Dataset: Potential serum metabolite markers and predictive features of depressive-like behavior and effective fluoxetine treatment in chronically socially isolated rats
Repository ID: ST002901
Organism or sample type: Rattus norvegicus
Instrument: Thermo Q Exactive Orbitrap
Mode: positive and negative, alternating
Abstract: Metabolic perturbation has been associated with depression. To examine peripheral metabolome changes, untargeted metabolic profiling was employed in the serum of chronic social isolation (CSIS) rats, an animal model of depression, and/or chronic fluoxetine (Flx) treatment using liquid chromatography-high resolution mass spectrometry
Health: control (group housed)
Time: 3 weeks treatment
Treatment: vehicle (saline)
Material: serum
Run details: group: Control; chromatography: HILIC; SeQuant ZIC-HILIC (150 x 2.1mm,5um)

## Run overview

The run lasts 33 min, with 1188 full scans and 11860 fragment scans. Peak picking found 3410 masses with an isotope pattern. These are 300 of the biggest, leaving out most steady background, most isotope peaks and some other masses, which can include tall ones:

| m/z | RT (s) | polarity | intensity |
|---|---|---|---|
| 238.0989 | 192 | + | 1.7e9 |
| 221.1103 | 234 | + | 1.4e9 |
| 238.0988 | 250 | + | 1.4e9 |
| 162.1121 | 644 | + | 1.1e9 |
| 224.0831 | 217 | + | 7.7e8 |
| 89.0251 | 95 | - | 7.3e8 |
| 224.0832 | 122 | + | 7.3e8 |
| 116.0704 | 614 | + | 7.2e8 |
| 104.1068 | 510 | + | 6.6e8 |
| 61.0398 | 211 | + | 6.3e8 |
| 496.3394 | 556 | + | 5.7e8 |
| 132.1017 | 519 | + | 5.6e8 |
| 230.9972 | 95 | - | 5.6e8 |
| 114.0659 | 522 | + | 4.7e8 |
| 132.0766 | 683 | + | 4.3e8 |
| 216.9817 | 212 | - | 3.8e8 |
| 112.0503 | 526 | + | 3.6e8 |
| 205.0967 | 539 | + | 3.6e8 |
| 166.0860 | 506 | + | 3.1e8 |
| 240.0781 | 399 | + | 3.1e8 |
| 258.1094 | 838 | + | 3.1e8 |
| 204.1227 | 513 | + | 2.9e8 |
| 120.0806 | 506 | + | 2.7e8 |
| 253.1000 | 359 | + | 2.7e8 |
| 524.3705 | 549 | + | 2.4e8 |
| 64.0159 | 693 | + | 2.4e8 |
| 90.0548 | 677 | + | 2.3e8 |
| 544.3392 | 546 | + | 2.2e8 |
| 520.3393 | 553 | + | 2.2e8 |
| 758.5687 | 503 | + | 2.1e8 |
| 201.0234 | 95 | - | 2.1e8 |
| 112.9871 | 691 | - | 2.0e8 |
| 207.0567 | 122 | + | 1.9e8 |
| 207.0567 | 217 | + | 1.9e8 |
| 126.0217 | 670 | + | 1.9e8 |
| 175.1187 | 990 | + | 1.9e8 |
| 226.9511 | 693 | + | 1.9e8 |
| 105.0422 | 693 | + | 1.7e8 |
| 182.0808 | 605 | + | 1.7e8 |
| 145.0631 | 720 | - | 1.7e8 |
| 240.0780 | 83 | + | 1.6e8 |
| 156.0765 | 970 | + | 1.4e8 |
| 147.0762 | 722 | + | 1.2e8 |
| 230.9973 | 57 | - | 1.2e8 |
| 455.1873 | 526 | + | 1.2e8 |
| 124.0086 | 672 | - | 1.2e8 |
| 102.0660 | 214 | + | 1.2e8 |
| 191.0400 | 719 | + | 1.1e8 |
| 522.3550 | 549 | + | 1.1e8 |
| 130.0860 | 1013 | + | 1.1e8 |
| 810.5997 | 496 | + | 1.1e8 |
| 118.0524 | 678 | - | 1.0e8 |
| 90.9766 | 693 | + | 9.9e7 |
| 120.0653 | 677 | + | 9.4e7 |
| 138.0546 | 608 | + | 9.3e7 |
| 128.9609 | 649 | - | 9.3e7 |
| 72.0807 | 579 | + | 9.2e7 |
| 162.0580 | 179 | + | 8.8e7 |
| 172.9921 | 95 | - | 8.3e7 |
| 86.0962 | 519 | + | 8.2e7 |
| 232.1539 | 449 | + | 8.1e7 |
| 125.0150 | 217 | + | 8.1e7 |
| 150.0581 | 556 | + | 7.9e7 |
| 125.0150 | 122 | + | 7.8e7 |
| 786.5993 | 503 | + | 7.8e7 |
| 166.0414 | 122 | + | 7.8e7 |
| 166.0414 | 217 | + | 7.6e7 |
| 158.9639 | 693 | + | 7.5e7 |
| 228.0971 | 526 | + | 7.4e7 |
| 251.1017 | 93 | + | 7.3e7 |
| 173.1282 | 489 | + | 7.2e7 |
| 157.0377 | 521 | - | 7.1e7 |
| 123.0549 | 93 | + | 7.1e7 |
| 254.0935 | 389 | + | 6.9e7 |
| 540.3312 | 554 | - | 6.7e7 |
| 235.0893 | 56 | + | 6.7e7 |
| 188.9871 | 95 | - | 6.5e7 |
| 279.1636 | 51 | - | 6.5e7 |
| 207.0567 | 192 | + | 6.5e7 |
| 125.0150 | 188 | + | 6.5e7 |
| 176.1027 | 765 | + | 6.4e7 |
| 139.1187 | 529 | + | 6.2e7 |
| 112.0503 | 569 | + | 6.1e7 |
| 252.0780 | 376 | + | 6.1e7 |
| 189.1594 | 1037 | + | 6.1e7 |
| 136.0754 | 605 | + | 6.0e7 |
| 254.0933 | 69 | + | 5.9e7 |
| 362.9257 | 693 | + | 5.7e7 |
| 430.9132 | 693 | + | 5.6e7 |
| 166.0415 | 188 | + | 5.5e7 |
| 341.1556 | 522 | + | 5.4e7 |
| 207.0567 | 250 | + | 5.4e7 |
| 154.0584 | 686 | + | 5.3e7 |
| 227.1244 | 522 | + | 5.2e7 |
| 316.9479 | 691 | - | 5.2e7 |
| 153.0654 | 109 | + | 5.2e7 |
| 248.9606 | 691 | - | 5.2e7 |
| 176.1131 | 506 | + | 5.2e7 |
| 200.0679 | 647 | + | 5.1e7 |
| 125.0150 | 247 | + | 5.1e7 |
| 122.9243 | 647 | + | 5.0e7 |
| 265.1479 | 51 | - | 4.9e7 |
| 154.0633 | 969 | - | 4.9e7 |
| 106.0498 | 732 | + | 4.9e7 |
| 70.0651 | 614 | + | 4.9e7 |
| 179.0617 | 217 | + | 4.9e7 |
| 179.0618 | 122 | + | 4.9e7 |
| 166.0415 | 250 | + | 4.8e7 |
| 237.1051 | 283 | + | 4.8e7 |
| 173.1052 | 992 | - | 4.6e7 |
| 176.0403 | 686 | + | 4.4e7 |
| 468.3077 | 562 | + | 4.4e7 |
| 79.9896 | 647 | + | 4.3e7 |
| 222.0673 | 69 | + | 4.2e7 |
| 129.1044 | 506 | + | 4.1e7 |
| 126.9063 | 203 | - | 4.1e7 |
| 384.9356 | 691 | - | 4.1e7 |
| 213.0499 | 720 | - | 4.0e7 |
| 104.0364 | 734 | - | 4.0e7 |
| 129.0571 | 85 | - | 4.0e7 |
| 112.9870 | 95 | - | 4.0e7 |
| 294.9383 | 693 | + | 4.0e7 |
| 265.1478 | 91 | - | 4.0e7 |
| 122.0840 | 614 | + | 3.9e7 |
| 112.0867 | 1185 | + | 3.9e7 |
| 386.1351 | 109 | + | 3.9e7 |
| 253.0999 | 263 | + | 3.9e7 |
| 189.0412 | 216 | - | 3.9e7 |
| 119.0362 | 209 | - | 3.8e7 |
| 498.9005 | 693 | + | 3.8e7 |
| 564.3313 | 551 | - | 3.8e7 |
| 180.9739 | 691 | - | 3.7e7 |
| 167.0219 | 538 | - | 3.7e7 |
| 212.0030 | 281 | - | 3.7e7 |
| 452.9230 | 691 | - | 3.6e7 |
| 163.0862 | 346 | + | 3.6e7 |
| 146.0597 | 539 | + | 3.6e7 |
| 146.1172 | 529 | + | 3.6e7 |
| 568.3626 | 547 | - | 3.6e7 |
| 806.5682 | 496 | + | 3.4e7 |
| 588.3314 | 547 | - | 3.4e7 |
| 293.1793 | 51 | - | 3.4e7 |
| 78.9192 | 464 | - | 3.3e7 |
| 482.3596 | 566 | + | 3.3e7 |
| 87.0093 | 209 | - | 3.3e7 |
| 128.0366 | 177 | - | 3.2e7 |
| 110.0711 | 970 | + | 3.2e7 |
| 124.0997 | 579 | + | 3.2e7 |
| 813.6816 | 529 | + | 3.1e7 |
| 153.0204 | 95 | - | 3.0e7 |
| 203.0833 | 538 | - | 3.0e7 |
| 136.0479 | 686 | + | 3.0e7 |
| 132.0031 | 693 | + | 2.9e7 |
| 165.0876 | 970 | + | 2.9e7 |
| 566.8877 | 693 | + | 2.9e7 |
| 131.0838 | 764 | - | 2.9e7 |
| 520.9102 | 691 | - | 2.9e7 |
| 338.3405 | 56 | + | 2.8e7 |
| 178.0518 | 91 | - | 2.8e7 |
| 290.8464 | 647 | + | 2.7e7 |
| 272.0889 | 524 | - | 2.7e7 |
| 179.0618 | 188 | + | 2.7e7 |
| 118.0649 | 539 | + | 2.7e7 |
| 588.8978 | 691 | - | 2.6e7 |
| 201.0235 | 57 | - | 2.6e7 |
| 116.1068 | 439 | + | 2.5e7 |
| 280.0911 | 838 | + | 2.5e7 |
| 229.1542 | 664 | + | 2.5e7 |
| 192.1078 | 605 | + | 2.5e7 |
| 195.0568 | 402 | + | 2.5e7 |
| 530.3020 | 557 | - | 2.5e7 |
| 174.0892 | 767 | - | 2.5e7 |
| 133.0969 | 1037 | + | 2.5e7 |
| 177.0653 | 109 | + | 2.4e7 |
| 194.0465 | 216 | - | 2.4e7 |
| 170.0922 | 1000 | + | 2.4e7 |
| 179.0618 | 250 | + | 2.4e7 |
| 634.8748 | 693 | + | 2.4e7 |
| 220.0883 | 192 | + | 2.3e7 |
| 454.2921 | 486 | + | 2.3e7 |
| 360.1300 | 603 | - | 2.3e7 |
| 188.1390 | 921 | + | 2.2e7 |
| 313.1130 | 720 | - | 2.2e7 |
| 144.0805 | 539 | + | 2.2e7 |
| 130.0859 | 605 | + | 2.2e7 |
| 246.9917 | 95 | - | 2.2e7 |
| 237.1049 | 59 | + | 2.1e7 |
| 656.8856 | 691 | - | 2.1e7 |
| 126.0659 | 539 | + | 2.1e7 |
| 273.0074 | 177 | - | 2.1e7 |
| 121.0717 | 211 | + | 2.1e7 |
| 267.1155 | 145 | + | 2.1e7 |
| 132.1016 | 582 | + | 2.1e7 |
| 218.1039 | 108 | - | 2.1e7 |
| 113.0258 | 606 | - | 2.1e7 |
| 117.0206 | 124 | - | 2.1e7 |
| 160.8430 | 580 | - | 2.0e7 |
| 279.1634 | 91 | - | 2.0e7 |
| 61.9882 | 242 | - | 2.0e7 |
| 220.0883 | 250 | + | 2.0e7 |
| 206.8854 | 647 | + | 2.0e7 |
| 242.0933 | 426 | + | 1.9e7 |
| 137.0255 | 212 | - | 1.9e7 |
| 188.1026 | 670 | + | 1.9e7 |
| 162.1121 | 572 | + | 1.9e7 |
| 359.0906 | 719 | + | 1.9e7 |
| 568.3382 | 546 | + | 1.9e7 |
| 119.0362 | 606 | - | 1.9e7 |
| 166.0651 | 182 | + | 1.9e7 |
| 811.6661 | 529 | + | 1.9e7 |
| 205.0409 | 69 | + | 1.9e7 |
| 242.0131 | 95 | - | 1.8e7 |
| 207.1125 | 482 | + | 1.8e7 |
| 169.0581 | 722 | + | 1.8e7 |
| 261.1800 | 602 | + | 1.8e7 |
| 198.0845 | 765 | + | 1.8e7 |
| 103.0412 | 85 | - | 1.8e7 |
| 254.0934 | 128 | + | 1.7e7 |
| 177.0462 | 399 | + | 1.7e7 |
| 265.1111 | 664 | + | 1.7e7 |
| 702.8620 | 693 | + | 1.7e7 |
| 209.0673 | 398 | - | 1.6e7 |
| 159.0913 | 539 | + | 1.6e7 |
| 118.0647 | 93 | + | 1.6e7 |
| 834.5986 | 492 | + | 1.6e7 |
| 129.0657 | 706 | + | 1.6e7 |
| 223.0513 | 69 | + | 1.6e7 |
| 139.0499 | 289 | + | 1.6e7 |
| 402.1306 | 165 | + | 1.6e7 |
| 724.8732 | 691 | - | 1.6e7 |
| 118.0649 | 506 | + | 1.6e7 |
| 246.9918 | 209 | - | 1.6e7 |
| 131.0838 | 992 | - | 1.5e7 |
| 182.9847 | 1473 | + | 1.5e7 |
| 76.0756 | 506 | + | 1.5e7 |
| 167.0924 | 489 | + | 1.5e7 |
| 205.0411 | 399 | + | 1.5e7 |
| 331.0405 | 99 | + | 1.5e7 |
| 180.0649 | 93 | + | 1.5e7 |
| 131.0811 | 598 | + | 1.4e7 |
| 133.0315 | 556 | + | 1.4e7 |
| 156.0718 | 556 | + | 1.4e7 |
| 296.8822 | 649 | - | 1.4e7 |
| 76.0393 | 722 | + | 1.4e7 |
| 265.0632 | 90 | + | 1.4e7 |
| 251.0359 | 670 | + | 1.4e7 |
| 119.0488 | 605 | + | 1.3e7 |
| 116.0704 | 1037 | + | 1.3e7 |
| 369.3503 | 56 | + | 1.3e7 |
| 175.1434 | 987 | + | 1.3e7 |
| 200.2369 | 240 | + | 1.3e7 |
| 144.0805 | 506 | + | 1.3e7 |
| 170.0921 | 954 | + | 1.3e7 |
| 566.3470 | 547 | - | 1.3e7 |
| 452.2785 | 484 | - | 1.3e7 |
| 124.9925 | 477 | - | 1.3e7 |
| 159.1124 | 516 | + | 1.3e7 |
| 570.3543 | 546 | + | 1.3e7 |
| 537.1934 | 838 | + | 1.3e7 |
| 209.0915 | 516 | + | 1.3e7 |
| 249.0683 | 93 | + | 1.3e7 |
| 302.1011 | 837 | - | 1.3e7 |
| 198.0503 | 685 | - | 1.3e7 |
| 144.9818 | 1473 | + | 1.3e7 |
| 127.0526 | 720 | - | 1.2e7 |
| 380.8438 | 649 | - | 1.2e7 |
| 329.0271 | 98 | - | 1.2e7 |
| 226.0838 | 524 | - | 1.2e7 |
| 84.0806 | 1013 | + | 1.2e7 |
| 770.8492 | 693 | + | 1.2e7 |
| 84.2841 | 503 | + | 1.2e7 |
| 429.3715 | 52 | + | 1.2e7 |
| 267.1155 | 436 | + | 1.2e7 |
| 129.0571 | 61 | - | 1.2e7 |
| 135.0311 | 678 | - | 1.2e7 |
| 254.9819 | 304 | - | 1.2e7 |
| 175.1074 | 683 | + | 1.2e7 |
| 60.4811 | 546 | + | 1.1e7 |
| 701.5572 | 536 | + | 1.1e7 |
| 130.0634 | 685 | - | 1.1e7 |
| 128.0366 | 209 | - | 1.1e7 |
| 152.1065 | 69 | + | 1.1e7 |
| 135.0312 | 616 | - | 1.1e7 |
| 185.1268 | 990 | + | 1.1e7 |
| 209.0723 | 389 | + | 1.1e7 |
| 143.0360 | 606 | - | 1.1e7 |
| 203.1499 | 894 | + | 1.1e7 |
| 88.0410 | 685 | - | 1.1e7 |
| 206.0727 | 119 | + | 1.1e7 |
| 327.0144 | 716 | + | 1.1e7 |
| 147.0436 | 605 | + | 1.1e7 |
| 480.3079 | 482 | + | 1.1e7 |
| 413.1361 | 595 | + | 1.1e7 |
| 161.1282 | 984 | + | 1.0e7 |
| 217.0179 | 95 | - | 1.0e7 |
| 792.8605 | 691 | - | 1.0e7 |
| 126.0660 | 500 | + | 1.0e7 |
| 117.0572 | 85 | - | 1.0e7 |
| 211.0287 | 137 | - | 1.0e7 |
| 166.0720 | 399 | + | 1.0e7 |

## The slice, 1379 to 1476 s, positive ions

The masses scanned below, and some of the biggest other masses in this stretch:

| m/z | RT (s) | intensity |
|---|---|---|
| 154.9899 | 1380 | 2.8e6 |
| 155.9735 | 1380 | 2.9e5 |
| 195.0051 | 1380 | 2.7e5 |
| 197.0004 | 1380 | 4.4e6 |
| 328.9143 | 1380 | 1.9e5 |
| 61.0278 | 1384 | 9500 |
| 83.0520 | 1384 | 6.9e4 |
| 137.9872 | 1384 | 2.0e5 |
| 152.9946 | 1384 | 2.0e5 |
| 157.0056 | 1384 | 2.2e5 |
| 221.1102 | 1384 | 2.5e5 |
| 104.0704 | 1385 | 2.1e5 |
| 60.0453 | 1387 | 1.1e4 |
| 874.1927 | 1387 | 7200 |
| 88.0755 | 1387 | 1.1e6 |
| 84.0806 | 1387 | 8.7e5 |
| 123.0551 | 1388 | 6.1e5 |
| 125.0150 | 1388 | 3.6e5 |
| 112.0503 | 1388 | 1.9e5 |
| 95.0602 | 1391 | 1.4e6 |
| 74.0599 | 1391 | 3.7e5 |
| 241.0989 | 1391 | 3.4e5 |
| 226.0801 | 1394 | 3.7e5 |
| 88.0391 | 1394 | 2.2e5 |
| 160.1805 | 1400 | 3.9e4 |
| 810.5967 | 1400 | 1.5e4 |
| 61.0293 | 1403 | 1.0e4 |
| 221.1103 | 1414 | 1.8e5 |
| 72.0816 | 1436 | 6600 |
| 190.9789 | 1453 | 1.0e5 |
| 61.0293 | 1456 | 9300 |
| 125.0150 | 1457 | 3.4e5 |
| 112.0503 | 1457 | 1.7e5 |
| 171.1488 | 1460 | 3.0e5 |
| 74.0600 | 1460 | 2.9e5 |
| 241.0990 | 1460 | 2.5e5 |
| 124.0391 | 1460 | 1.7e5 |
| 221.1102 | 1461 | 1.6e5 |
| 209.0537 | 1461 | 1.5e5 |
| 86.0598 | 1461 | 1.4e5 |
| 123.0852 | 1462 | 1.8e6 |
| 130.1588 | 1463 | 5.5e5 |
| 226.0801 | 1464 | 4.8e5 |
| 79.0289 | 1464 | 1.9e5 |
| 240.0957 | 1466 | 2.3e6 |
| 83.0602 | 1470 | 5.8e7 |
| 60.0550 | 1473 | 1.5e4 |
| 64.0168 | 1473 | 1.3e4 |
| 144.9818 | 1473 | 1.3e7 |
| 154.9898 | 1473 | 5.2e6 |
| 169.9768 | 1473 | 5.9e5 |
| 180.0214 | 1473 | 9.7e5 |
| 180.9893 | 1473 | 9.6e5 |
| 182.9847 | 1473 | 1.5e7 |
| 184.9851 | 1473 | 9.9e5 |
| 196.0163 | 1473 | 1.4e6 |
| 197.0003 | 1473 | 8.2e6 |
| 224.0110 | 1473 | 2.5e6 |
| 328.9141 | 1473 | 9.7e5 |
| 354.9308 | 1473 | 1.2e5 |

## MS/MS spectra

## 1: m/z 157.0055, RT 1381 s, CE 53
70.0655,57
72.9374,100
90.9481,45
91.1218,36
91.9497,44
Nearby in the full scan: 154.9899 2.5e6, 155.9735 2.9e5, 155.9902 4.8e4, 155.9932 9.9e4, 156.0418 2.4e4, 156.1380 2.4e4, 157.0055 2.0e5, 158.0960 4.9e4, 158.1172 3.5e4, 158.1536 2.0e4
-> Reads as inorganic or metal-containing ion. (p = 0.65)

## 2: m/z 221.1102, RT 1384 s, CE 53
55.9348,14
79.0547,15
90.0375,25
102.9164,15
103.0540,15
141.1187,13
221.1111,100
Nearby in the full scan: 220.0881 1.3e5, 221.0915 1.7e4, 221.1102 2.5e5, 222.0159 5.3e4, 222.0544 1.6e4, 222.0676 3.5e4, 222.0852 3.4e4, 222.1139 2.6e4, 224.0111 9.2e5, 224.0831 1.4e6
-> Tentatively Xylazine, Cc1cccc(C)c1NC1=NCCCS1 (C12H16N2S, [M+H]+). (p = 0.64). Likely class: Benzene and substituted derivatives.
Possible structures for C12H16N2S [M+H]+ (probability): Xylazine, Cc1cccc(C)c1NC1=NCCCS1: 0.64 | 4-ethyl-5-phenyl-1,3-diazinane-2-thione, CCC1NC(=S)NCC1c1ccccc1: 0.04 | something else: 0.32
Annotated peaks: 221.1111 C12H17N2S+ (precursor) | 103.0540 C8H7+ (loss of C4H10N2S) | 90.0375 C3H8NS+ (loss of C9H9N) | 79.0547 C6H7+ (loss of C6H10N2S)

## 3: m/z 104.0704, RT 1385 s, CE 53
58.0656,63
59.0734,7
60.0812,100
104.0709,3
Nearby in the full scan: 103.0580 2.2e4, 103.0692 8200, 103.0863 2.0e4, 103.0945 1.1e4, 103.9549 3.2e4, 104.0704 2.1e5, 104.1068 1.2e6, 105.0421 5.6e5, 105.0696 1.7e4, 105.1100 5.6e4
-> Ion C4H10NO2+, likely [M+H]+ of C4H9NO2; structure open. (p = 0.74) The spectrum may be mixed.
Annotated peaks: 104.0709 C4H10NO2+ (precursor) | 60.0812 C3H10N+ (loss of CO2) | 58.0656 C3H8N+ (loss of CH2O2)

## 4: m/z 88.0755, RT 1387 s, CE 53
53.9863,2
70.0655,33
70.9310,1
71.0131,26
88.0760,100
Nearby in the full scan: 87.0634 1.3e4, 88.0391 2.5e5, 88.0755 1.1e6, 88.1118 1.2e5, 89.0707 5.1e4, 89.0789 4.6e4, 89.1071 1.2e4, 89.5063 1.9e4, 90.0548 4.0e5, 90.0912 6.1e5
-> Ion C4H10NO+, likely [M+H]+ of C4H9NO; structure open. (p = 0.77).
Possible structures for C4H9NO [M+H]+ (probability): 2-(1-Aziridinyl)ethanol, OCCN1CC1: 0.28 | 1-aminocyclobutan-1-ol, NC1(O)CCC1: 0.07 | 2-aminobut-3-en-2-ol, C=CC(C)(N)O: 0.05 | something else: 0.60
Annotated peaks: 88.0760 C4H10NO+ (precursor) | 70.0655 C4H8N+ (loss of H2O)

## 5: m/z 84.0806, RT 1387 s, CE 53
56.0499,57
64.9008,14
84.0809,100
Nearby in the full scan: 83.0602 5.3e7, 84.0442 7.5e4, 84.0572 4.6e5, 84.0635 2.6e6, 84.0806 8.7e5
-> Ion formula C5H10N+; adduct and structure open. A better scan would help confirm this. (p = 0.98) The spectrum may be mixed.
Possible structures for C5H9N [M+H]+ (probability): Pentanenitrile, CCCCC#N: 0.09 | 2-Methylbutyronitrile, CCC(C)C#N: 0.04 | something else: 0.87
Annotated peaks: 84.0809 C5H10N+ (precursor) | 56.0499 C3H6N+ (loss of C2H4)

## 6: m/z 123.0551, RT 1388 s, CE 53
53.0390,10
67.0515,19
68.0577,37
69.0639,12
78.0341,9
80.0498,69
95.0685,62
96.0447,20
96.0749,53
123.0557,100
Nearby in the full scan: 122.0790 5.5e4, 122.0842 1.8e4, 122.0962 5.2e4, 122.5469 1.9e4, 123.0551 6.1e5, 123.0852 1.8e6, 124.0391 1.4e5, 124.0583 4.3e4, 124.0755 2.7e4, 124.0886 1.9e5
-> Nicotinamide, NC(=O)c1cccnc1; C6H6N2O, [M+H]+. No standard was run. The spectrum may be mixed.

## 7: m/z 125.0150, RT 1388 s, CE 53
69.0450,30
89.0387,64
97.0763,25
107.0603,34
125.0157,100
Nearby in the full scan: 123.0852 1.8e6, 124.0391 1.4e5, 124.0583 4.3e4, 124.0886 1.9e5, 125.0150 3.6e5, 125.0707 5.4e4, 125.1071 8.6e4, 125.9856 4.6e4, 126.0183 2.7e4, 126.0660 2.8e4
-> Ion formula C7H6Cl+; adduct and structure open. A better scan would help confirm this.

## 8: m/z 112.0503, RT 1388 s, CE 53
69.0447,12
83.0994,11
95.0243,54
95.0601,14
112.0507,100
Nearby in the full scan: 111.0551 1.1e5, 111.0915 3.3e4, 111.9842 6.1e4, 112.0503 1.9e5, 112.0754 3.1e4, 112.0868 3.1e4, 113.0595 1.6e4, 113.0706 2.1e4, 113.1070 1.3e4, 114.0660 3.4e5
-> [M+H]+ of C4H5N3O; a weak lead is Cytosine, N=c1ccnc(O)[nH]1 or something close to it. (p = 0.52).
Possible structures for C4H5N3O [M+H]+ (probability): Cytosine, N=c1ccnc(O)[nH]1: 0.48 | Imexon, NC1=NC(=O)N2CC12: 0.03 | something else: 0.49
Annotated peaks: 112.0507 C4H6N3O+ (precursor) | 95.0243 C4H3N2O+ (loss of NH3) | 69.0447 C3H5N2+ (loss of HNCO)

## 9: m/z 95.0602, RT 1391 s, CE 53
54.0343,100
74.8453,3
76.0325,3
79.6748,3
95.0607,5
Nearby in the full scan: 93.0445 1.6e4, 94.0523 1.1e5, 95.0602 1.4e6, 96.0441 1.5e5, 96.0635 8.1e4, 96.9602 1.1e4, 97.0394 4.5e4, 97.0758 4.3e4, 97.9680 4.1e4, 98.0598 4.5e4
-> Ion formula C5H7N2+; adduct and structure open. A better scan would help confirm this. (p = 0.98).
Annotated peaks: 95.0607 C5H7N2+ (precursor) | 54.0343 C3H4N+ (loss of C2H3N)

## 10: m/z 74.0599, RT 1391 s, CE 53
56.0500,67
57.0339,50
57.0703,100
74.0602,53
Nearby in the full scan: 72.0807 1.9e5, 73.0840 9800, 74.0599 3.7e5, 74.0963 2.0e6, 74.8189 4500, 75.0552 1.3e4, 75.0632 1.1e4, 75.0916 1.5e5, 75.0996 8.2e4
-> Ion C3H8NO+, likely [M+H]+ of C3H7NO; structure open. (p = 0.88) The spectrum may be mixed.
Possible structures for C3H7NO [M+H]+ (probability): Aminoacetone, CC(=O)CN: 0.51 | something else: 0.49
Annotated peaks: 74.0602 C3H8NO+ (precursor) | 57.0339 C3H5O+ (loss of NH3) | 56.0500 C3H6N+ (loss of H2O)

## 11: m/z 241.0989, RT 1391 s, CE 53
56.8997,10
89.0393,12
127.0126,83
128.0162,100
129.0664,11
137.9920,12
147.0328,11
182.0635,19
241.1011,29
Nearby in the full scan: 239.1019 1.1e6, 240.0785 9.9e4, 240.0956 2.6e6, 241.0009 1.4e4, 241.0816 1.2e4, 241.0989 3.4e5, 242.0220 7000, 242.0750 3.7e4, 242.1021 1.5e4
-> No formula scored well. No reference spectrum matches.

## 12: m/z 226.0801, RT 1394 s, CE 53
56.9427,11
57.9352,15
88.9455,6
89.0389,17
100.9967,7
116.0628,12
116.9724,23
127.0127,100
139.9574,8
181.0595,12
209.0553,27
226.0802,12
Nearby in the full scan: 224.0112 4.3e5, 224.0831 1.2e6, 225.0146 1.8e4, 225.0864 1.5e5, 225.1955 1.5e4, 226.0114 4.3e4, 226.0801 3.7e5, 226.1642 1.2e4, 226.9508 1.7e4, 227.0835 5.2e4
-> Ion formula C12H15ClNO+; adduct and structure open. The selected precursor is its M+2 isotope peak.

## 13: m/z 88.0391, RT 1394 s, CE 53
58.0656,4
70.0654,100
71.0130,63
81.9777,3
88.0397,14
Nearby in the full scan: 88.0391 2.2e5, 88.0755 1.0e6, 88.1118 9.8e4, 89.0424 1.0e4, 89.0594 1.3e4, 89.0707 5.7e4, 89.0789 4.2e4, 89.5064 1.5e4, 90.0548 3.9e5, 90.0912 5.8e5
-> Ion formula C3H6NO2+; adduct and structure open. The spectrum may be mixed.

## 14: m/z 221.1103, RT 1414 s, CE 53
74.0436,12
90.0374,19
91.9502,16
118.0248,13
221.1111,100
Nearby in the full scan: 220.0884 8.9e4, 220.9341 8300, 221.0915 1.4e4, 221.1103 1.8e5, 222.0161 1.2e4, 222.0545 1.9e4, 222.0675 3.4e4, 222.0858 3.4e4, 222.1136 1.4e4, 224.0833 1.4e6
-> Xylazine, Cc1cccc(C)c1NC1=NCCCS1; C12H16N2S, [M+H]+. No standard was run.

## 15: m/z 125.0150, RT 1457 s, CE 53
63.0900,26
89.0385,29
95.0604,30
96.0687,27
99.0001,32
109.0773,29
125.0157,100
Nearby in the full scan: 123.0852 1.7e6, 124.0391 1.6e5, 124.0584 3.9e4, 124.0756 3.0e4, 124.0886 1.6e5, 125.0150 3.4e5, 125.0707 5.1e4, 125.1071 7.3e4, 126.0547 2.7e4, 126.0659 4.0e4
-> Ion formula probably C7H6Cl+. A better scan would help confirm this.

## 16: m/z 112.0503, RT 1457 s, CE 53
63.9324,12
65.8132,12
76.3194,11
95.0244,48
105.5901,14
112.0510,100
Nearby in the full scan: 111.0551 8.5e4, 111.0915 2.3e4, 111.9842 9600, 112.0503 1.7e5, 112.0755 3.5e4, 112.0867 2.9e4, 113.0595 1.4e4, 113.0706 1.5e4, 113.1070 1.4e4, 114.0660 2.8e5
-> Ion formula C4H6N3O+; adduct and structure open. A better scan would help confirm this.

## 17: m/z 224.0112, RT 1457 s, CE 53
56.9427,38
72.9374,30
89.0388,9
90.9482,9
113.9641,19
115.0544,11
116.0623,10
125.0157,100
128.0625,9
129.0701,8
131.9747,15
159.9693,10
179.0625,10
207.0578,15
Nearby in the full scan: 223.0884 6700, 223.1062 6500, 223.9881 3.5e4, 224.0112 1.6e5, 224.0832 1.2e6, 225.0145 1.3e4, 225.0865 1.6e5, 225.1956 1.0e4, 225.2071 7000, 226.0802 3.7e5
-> No formula scored well. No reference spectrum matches. The spectrum may be mixed.

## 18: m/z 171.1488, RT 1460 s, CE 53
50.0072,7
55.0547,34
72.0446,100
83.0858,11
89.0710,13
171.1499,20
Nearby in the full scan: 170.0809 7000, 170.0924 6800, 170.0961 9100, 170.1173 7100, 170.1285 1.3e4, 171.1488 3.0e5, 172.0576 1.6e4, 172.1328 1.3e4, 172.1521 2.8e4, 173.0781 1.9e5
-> Tentatively 3-Cyclohexyl-1,1-dimethylurea, CN(C)C(=O)NC1CCCCC1 (C9H18N2O, [M+H]+). (p = 0.52).
Possible structures for C9H18N2O [M+H]+ (probability): 3-Cyclohexyl-1,1-dimethylurea, CN(C)C(=O)NC1CCCCC1: 0.52 | something else: 0.48
Annotated peaks: 171.1499 C9H19N2O+ (precursor) | 89.0710 C3H9N2O+ (loss of C6H10) | 83.0858 C6H11+ (loss of C3H8N2O) | 72.0446 C3H6NO+ (loss of C6H13N) | 55.0547 C4H7+ (loss of C5H12N2O)

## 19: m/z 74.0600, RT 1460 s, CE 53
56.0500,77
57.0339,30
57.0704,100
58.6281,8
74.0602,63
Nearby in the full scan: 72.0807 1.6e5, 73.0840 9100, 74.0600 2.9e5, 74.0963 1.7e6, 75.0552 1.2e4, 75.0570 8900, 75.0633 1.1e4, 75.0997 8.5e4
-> Ion C3H8NO+, likely [M+H]+ of C3H7NO; structure open. (p = 0.88) The spectrum may be mixed.
Possible structures for C3H7NO [M+H]+ (probability): Aminoacetone, CC(=O)CN: 0.51 | something else: 0.49
Annotated peaks: 74.0602 C3H8NO+ (precursor) | 57.0339 C3H5O+ (loss of NH3) | 56.0500 C3H6N+ (loss of H2O)

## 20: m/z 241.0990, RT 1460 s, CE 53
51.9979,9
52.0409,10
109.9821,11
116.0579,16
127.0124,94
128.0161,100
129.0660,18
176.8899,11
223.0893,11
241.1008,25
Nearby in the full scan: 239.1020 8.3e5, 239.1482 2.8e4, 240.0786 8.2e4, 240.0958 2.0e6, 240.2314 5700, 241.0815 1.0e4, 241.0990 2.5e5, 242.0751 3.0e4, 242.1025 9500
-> Mass differences fit H2O to 223.0893. No formula scored well. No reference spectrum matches.

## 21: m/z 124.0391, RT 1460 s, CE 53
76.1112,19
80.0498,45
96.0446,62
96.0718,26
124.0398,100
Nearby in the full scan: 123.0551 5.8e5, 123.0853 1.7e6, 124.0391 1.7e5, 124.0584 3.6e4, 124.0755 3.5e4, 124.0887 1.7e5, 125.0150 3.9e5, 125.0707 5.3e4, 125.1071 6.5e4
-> [M+H]+ of C6H5NO2; a weak lead is nicotinic acid, O=C(O)c1cccnc1 or something close to it. (p = 0.52) Likely class: Pyridines and derivatives. The spectrum may be mixed.
Possible structures for C6H5NO2 [M+H]+ (probability): nicotinic acid, O=C(O)c1cccnc1: 0.48 | Isonicotinic acid, O=C(O)c1ccncc1: 0.18 | something else: 0.34
Annotated peaks: 124.0398 C6H6NO2+ (precursor) | 96.0446 C5H6NO+ (loss of CO) | 80.0498 C5H6N+ (loss of CO2)

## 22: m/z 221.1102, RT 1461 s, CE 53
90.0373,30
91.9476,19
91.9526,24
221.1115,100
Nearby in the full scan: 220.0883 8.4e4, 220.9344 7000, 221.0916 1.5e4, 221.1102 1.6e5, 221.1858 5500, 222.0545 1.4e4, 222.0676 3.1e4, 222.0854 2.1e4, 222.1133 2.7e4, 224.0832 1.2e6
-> Xylazine, Cc1cccc(C)c1NC1=NCCCS1 or a close isomer (C12H16N2S, [M+H]+).

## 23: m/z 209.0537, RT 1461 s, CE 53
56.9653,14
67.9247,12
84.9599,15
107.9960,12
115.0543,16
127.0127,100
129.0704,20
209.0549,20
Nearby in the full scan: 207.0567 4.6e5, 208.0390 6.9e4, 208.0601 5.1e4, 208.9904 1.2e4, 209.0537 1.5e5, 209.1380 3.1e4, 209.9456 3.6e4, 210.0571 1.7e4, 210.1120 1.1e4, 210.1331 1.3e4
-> Ion formula C12H12ClO+; adduct and structure open. The selected precursor is its M+2 isotope peak.

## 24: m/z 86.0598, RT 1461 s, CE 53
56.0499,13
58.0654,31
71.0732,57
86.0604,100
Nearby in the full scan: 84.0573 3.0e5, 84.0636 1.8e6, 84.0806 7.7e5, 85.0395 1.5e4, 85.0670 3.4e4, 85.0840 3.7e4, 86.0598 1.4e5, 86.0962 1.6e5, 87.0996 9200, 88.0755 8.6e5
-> Ion C4H8NO+, likely [M+H]+ of C4H7NO; structure open. The spectrum may be mixed.

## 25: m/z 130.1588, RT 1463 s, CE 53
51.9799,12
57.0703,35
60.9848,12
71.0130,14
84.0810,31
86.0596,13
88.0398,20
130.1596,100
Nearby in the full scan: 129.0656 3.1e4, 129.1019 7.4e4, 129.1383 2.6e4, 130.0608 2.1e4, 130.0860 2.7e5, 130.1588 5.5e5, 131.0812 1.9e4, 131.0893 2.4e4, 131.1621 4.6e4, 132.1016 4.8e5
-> Ion formula C8H20N+; adduct and structure open.

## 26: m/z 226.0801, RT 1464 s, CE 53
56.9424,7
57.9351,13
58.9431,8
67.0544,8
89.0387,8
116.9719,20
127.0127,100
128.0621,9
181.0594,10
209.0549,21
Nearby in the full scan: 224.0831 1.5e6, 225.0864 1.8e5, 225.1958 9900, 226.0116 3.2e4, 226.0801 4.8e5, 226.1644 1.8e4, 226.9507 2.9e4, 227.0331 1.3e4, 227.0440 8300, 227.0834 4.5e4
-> Ion formula C12H15ClNO+; adduct and structure open. The selected precursor is its M+2 isotope peak.

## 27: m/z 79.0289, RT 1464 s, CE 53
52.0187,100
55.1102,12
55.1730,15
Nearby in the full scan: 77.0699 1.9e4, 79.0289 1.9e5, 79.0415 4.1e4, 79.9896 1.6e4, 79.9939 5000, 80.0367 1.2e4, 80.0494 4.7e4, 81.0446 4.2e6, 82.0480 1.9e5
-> Ion C4H3N2+, likely [M+H]+ of C4H2N2; structure open. A better scan would help confirm this. (p = 0.71).
Annotated peaks: 52.0187 C3H2N+ (loss of HCN)

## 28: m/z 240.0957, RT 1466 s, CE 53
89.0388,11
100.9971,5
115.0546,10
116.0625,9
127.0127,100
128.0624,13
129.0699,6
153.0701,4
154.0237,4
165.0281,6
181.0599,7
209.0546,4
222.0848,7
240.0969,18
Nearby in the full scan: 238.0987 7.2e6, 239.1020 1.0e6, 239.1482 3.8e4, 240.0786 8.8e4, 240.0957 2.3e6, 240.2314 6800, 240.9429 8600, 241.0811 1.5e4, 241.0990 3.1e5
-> Ion formula C13H17ClNO+; adduct and structure open. The selected precursor is its M+2 isotope peak.

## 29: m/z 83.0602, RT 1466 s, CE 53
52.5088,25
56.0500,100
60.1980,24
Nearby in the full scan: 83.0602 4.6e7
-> Ion C4H7N2+, likely [M+H]+ of C4H6N2; structure open. A better scan would help confirm this. (p = 0.90).
Possible structures for C4H6N2 [M+H]+ (probability): Fomepizole, Cc1cn[nH]c1: 0.34 | 4-methylimidazole, Cc1cnc[nH]1: 0.06 | something else: 0.60
Annotated peaks: 56.0500 C3H6N+ (loss of HCN)

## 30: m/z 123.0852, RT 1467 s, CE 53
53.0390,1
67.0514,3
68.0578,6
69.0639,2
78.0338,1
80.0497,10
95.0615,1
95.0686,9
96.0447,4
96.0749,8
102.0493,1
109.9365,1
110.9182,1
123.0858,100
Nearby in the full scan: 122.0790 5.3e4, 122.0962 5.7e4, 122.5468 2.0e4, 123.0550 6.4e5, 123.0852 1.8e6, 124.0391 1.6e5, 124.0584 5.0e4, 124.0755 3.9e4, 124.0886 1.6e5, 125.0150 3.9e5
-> Mass differences fit HCN to 96.0749. No formula scored well. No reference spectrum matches.

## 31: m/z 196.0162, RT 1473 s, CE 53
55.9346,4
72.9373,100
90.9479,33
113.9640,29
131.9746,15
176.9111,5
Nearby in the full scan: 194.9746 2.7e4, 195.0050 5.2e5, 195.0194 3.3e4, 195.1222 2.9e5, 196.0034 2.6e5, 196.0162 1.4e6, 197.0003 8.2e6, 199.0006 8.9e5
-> Reads as inorganic or metal-containing ion. (p = 0.80)

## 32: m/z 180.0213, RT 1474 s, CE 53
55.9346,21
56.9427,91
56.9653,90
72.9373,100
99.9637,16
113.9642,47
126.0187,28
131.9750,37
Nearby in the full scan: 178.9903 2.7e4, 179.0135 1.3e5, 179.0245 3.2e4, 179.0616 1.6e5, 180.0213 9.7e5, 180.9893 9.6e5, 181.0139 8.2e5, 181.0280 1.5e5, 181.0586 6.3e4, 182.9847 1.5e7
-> Reads as inorganic or metal-containing ion. (p = 0.80)

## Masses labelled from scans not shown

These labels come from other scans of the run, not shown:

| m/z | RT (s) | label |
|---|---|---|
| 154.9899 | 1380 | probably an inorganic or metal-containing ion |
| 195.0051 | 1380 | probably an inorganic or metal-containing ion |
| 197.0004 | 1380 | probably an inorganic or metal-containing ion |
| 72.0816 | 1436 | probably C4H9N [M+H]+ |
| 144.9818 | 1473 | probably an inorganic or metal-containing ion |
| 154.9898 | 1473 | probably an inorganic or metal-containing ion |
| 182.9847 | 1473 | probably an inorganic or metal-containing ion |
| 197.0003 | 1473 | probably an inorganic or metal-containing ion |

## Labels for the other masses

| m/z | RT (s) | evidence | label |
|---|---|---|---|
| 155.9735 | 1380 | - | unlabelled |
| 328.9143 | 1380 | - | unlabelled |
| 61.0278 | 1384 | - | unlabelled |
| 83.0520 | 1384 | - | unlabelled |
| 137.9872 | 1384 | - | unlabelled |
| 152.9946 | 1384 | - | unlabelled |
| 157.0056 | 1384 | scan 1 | probably an inorganic or metal-containing ion |
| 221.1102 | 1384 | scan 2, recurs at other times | tentatively Xylazine, C12H16N2S [M+H]+ (perhaps background, or a peak's tail) |
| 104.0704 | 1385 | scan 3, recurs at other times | probably C4H9NO2 [M+H]+ (the spectrum may be mixed) (perhaps background, or a peak's tail) |
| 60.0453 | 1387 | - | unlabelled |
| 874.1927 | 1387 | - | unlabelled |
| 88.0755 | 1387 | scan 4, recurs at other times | probably C4H9NO [M+H]+ (perhaps background, or a peak's tail) |
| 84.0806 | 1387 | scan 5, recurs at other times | probably C5H10N+ (the spectrum may be mixed) (perhaps background, or a peak's tail) |
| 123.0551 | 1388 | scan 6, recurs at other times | likely Nicotinamide, C6H6N2O [M+H]+ (the spectrum may be mixed) (perhaps background, or a peak's tail) |
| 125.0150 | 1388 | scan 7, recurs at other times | probably C7H6Cl+ (perhaps background, or a peak's tail) |
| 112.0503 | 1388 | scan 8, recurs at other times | tentatively Cytosine or an isomer, C4H5N3O [M+H]+ (perhaps background, or a peak's tail) |
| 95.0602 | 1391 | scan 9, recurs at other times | probably C5H7N2+ (perhaps background, or a peak's tail) |
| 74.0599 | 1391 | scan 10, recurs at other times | probably C3H7NO [M+H]+ (the spectrum may be mixed) (perhaps background, or a peak's tail) |
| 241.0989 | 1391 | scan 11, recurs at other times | unlabelled (perhaps background, or a peak's tail) |
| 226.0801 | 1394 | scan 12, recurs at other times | perhaps an isotope peak of C12H15ClNO+ (perhaps background, or a peak's tail) |
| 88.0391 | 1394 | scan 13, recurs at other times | probably C3H6NO2+ (the spectrum may be mixed) (perhaps background, or a peak's tail) |
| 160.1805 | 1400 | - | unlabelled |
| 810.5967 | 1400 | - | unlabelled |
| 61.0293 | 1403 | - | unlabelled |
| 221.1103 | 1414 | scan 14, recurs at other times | likely Xylazine, C12H16N2S [M+H]+ (perhaps background, or a peak's tail) |
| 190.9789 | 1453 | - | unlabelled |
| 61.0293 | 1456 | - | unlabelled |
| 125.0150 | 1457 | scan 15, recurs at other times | tentatively C7H6Cl+ (perhaps background, or a peak's tail) |
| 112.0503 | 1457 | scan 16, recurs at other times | probably C4H6N3O+ (perhaps background, or a peak's tail) |
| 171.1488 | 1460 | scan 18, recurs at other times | tentatively 3-Cyclohexyl-1,1-dimethylurea, C9H18N2O [M+H]+ (perhaps background, or a peak's tail) |
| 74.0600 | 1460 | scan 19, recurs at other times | probably C3H7NO [M+H]+ (the spectrum may be mixed) (perhaps background, or a peak's tail) |
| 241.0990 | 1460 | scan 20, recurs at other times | unlabelled (perhaps background, or a peak's tail) |
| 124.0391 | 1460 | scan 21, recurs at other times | tentatively nicotinic acid or an isomer, C6H5NO2 [M+H]+ (the spectrum may be mixed) (perhaps background, or a peak's tail) |
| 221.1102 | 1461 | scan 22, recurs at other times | likely Xylazine or an isomer, C12H16N2S [M+H]+ (perhaps background, or a peak's tail) |
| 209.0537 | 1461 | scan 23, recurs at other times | perhaps an isotope peak of C12H12ClO+ (perhaps background, or a peak's tail) |
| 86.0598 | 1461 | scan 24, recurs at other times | probably C4H7NO [M+H]+ (the spectrum may be mixed) (perhaps background, or a peak's tail) |
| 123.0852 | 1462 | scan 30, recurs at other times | unlabelled (perhaps background, or a peak's tail) |
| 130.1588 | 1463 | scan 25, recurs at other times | probably C8H20N+ (perhaps background, or a peak's tail) |
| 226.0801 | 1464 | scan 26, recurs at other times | perhaps an isotope peak of C12H15ClNO+ (perhaps background, or a peak's tail) |
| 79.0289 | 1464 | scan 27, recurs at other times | probably C4H2N2 [M+H]+ (perhaps background, or a peak's tail) |
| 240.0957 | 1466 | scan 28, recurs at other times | perhaps an isotope peak of C13H17ClNO+ (perhaps background, or a peak's tail) |
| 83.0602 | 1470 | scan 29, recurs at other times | probably C4H6N2 [M+H]+ (perhaps background, or a peak's tail) |
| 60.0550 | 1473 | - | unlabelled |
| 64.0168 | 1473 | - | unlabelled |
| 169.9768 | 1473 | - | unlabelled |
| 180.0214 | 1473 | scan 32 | probably an inorganic or metal-containing ion |
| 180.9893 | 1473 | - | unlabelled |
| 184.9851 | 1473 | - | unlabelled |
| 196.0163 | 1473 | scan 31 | probably an inorganic or metal-containing ion |
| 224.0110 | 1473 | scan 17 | unlabelled |
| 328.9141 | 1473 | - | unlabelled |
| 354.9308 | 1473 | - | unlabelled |